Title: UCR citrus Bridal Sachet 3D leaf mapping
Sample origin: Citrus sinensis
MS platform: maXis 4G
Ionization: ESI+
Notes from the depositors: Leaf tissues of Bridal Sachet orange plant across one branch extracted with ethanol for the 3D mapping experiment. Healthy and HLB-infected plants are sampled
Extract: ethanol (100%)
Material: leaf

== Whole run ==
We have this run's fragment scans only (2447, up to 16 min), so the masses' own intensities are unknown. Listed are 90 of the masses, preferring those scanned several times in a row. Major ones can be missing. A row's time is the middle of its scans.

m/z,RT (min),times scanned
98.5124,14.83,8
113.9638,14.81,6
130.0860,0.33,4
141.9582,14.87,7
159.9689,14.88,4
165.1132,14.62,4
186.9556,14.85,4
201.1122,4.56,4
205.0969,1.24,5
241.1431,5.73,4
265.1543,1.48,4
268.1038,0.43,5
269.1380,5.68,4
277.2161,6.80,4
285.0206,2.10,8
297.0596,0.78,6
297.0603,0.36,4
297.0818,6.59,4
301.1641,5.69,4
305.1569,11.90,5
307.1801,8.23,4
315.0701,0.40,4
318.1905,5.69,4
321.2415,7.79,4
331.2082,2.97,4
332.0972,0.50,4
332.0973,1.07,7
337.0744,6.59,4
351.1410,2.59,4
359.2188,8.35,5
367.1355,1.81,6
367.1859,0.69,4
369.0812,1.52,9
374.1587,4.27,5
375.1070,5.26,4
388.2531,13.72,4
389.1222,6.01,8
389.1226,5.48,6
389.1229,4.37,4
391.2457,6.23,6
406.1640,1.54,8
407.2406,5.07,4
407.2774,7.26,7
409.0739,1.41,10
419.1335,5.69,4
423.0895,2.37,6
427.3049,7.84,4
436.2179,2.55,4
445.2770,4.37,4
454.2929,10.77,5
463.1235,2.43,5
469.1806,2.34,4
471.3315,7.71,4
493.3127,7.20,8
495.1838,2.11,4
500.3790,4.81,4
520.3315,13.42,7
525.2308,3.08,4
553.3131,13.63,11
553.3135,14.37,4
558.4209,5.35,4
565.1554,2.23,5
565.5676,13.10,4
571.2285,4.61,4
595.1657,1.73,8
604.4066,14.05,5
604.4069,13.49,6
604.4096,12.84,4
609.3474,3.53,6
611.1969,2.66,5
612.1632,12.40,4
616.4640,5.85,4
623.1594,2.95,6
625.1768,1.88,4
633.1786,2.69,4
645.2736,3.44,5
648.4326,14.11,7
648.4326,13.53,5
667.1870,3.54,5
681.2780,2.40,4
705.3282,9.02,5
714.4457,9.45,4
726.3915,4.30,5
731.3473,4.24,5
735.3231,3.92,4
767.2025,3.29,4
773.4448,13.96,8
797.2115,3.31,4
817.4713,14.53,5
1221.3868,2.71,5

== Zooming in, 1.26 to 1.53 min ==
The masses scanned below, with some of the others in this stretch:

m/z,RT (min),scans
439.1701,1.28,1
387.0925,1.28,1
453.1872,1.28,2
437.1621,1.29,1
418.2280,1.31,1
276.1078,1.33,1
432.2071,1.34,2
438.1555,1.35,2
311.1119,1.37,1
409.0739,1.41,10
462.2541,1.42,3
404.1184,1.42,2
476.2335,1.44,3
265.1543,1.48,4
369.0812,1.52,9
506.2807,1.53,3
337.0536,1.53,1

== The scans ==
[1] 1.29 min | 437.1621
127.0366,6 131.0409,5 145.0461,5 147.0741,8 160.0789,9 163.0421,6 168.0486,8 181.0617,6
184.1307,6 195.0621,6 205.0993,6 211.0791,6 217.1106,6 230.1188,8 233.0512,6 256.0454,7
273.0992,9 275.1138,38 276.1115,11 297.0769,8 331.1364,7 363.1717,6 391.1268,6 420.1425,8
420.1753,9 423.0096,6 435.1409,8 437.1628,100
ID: The ion is C16H30NaO12+. This ion alone may not settle the call.

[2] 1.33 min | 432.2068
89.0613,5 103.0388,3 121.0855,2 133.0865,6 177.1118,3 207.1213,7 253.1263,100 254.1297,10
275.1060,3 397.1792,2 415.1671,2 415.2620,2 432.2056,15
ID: C16H34NO12+; most likely C16H30O12 as [M+NH4]+. No structure assigned. Estimated probability 0.85.
Peak formulas, by exact mass: 133.0865: C6H13O3+ | 207.1213: C9H19O5+ | 253.1263: C10H21O7+ | 432.2056: C16H34NO12+ (precursor)

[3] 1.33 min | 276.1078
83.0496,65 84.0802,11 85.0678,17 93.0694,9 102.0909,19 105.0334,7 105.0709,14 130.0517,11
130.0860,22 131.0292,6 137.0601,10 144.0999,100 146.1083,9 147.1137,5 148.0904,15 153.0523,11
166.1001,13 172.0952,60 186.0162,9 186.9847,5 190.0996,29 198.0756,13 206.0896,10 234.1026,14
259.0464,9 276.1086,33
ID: Ion formula probably C11H18NO7+. A better scan would help confirm this. Estimated probability 0.83.
Peak formulas, by exact mass: 83.0496: C5H7O+ | 84.0802: C5H10N+ | 93.0694: C7H9+ | 102.0909: C5H12NO+ | 105.0334: C7H5O+ | 105.0709: C8H9+ | 130.0860: C6H12NO2+ | 137.0601: C8H9O2+ | 144.0999: C7H14NO2+ | 172.0952: C8H14NO3+ | 198.0756: C9H12NO4+ (C2H6O3 lost) | 276.1086: C11H18NO7+ (precursor)

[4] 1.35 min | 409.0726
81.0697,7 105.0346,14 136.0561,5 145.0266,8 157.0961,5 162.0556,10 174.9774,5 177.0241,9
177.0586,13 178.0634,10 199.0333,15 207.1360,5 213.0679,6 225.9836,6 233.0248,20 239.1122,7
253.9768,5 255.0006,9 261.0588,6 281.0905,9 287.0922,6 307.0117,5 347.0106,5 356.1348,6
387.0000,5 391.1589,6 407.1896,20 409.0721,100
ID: Ion formula probably C16H18NaO11+. A better scan would help confirm this.

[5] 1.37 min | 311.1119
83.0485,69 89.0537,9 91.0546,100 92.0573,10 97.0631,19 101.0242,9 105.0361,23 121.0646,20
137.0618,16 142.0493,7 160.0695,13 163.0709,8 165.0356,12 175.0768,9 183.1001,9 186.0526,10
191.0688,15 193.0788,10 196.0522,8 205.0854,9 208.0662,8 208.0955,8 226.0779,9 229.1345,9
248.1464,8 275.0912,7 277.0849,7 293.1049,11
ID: Ion formula probably C15H19O7+. Estimated probability 0.60.
Peak formulas, by exact mass: 83.0485: C5H7O+ | 91.0546: C7H7+ | 97.0631: C6H9O+ | 101.0242: C4H5O3+ | 121.0646: C8H9O+ | 183.1001: C10H15O3+ | 191.0688: C11H11O3+ | 205.0854: C12H13O3+ | 275.0912: C15H15O5+ (2 H2O lost)

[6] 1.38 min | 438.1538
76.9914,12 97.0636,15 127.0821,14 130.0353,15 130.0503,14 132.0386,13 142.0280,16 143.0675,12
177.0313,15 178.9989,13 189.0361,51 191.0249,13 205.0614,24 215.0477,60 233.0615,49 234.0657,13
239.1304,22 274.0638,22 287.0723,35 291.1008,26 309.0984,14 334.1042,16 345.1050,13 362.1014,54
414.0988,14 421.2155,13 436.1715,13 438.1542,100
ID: Formula candidates: C16H28N3O9S+ 0.09.

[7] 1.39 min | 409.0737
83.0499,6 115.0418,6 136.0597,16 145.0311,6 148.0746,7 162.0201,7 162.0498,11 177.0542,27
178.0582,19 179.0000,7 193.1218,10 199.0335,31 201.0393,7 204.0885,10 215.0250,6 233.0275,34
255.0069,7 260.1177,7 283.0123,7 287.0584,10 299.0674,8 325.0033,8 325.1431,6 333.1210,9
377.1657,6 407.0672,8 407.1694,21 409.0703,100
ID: Ion formula probably C16H18NaO11+. A better scan would help confirm this.

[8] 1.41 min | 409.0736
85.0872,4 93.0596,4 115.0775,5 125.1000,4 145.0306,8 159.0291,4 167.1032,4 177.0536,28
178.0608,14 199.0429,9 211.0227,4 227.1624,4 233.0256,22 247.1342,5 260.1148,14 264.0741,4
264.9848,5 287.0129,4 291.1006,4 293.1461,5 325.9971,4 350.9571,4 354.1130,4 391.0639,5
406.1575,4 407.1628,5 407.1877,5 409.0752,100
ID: Ion formula probably C16H18NaO11+. A better scan would help confirm this.

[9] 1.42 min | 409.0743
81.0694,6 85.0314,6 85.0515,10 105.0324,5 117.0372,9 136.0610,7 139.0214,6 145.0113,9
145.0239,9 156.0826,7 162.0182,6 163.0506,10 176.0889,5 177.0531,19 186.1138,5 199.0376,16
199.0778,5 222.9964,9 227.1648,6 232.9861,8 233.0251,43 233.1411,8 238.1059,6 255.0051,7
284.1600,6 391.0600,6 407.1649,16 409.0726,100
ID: The ion is C16H18NaO11+. A better scan would help confirm this.

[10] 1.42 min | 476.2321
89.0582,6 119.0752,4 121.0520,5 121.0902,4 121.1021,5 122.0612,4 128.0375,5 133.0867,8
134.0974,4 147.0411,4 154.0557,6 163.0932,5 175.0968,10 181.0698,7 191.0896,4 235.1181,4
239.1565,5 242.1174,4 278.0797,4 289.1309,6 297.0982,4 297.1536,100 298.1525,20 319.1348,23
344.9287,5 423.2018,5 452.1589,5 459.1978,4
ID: Ion formula probably C18H38NO13+. A better scan would help confirm this. Estimated probability 0.70.
Peak formulas, by exact mass: 89.0582: C4H9O2+ | 121.1021: C9H13+ | 133.0867: C6H13O3+ | 175.0968: C8H15O4+ | 181.0698: C6H13O6+ | 191.0896: C8H15O5+ | 235.1181: C10H19O6+ | 297.1536: C12H25O8+

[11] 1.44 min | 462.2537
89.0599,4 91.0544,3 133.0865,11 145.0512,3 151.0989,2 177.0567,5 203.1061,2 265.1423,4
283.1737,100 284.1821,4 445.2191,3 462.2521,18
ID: C18H40NO12+; most likely C18H36O12 as [M+NH4]+. No structure assigned. Estimated probability 0.92. Class: Organooxygen compounds. A better scan would help confirm this.
Ranked candidates for C18H36O12 [M+NH4]+: 18% OCCOCCOCCOCCOCCOCCOC1OC(CO)C(O)C(O)C1O (in silico) | 82% not listed
Peak formulas, by exact mass: 133.0865: C6H13O3+ | 283.1737: C12H27O7+ | 284.1821: C15H26NO4+ | 462.2521: C18H40NO12+ (precursor)

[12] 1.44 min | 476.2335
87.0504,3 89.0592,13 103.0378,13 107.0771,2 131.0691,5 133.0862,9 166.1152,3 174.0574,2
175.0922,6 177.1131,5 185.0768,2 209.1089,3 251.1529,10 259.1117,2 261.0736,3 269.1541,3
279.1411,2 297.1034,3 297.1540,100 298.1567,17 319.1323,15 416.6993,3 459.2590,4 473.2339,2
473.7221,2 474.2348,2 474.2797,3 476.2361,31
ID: Ion formula probably C18H38NO13+. Estimated probability 0.71.
Ranked candidates for C18H34O13 [M+NH4]+: 12% O=C(O)COCCOCCOCCOCCOCCOC1OC(CO)C(O)C(O)C1O (in silico) | 88% not listed
Peak formulas, by exact mass: 89.0592: C4H9O2+ | 103.0378: C4H7O3+ | 131.0691: C6H11O3+ | 133.0862: C6H13O3+ | 177.1131: C8H17O4+ | 297.1540: C12H25O8+ | 476.2361: C18H38NO13+ (precursor)

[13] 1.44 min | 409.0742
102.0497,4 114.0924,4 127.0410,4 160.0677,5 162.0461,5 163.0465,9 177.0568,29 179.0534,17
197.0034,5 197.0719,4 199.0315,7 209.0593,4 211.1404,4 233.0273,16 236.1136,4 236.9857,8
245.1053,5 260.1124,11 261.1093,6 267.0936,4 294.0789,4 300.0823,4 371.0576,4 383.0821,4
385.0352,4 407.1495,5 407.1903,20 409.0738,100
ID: Ion formula probably C16H18NaO11+. A better scan would help confirm this.

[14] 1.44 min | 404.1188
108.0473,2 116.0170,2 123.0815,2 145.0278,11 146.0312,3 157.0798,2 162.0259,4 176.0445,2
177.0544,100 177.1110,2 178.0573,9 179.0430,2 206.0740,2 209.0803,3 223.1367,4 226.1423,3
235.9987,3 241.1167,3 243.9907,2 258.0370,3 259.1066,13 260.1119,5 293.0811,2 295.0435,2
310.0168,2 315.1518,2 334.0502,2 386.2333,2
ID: Likely O-Feruloylgalactaric acid, COc1cc(C=CC(=O)OC(C(=O)O)C(O)C(O)C(O)C(=O)O)ccc1O (C16H18O11, [M+NH4]+). Estimated probability 0.77.
Ranked candidates for C16H18O11 [M+NH4]+: 77% O-Feruloylgalactaric acid, COc1cc(C=CC(=O)OC(C(=O)O)C(O)C(O)C(O)C(=O)O)ccc1O | 23% not listed
Peak formulas, by exact mass: 145.0278: C9H5O2+ | 177.0544: C10H9O3+ feruloyl acylium

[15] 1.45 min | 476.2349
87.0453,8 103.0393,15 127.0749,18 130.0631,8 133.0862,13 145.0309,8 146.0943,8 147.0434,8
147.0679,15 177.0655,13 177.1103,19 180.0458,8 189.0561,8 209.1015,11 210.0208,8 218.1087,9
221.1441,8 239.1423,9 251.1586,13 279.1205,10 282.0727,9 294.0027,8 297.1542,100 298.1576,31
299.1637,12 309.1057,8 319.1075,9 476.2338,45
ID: Ion formula probably C18H38NO13+. A better scan would help confirm this. Estimated probability 0.70.
Peak formulas, by exact mass: 103.0393: C4H7O3+ | 127.0749: C7H11O2+ | 133.0862: C6H13O3+ | 147.0434: C9H7O2+ | 177.1103: C8H17O4+ | 209.1015: C8H17O6+ | 239.1423: C17H19O+ | 297.1542: C12H25O8+ | 476.2338: C18H38NO13+ (precursor)

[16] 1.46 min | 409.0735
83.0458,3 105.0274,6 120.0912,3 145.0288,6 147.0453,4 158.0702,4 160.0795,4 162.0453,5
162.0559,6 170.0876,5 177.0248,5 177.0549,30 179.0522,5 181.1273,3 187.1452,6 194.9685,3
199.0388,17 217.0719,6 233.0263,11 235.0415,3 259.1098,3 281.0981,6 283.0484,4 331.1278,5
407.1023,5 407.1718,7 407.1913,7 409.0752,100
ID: Appears at about the same time as scan 14, and together they fit one molecule, C16H18O11, as [M+NH4]+ there and [M+Na]+ here. That would make the ion C16H18NaO11+.
Ranked candidates for C16H18O11 [M+Na]+: 14% O-Feruloylgalactaric acid, COc1cc(C=CC(=O)OC(C(=O)O)C(O)C(O)C(O)C(=O)O)ccc1O | 86% not listed
Peak formulas, by exact mass: 83.0458: C3H8NaO+ | 145.0288: C9H5O2+ | 177.0549: C10H9O3+ | 199.0388: C12H7O3+ | 217.0719: C9H13O6+ | 235.0415: C6H12NaO8+ | 409.0752: C16H18NaO11+ (precursor)

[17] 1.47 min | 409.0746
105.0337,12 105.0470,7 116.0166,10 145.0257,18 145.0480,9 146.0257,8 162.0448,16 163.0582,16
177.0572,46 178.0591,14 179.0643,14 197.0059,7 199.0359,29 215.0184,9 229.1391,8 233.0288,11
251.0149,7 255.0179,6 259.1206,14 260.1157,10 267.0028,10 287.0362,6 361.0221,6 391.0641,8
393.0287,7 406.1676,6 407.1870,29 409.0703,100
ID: Appears at about the same time as scan 14, and together they fit one molecule, C16H18O11, as [M+NH4]+ there and [M+Na]+ here. So this ion is probably C16H18NaO11+.

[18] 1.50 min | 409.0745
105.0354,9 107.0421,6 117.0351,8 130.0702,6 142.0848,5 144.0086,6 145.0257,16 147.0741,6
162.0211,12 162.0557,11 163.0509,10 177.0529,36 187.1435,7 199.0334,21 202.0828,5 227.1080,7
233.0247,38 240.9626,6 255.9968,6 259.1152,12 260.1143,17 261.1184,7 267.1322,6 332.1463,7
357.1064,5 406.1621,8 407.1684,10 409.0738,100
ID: Elutes with scan 14, and the two masses fit one molecule, C16H18O11, as [M+NH4]+ there and [M+Na]+ here. That would make the ion C16H18NaO11+.

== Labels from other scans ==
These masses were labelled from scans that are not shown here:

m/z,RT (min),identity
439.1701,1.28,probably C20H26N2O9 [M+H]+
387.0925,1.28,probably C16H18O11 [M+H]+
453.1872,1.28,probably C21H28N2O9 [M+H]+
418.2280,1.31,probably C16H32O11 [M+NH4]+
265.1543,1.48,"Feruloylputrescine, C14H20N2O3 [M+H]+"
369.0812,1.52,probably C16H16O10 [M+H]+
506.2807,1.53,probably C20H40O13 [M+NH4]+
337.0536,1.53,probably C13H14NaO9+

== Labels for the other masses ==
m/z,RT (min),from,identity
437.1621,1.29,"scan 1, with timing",probably [M+Na]+ of the molecule that gives 432.2071 (C16H30O12)
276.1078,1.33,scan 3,tentatively C11H18NO7+
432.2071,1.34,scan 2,probably C16H30O12 [M+NH4]+
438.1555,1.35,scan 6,not assigned
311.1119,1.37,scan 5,tentatively C15H19O7+
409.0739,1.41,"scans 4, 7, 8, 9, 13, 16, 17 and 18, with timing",probably [M+Na]+ of the molecule that gives 404.1184 (likely O-Feruloylgalactaric acid)
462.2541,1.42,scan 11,probably C18H36O12 [M+NH4]+
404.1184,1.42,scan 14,"likely O-Feruloylgalactaric acid, C16H18O11 [M+NH4]+"
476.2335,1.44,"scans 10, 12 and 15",tentatively C18H38NO13+

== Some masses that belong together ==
- At 1.34 min, 2 masses probably come from one molecule, C16H30O12: 432.2071 [M+NH4]+ and 437.1621 [M+Na]+.
- At 1.42 min, 2 masses probably come from one molecule, likely O-Feruloylgalactaric acid (C16H18O11): 404.1184 [M+NH4]+ and 409.0739 [M+Na]+.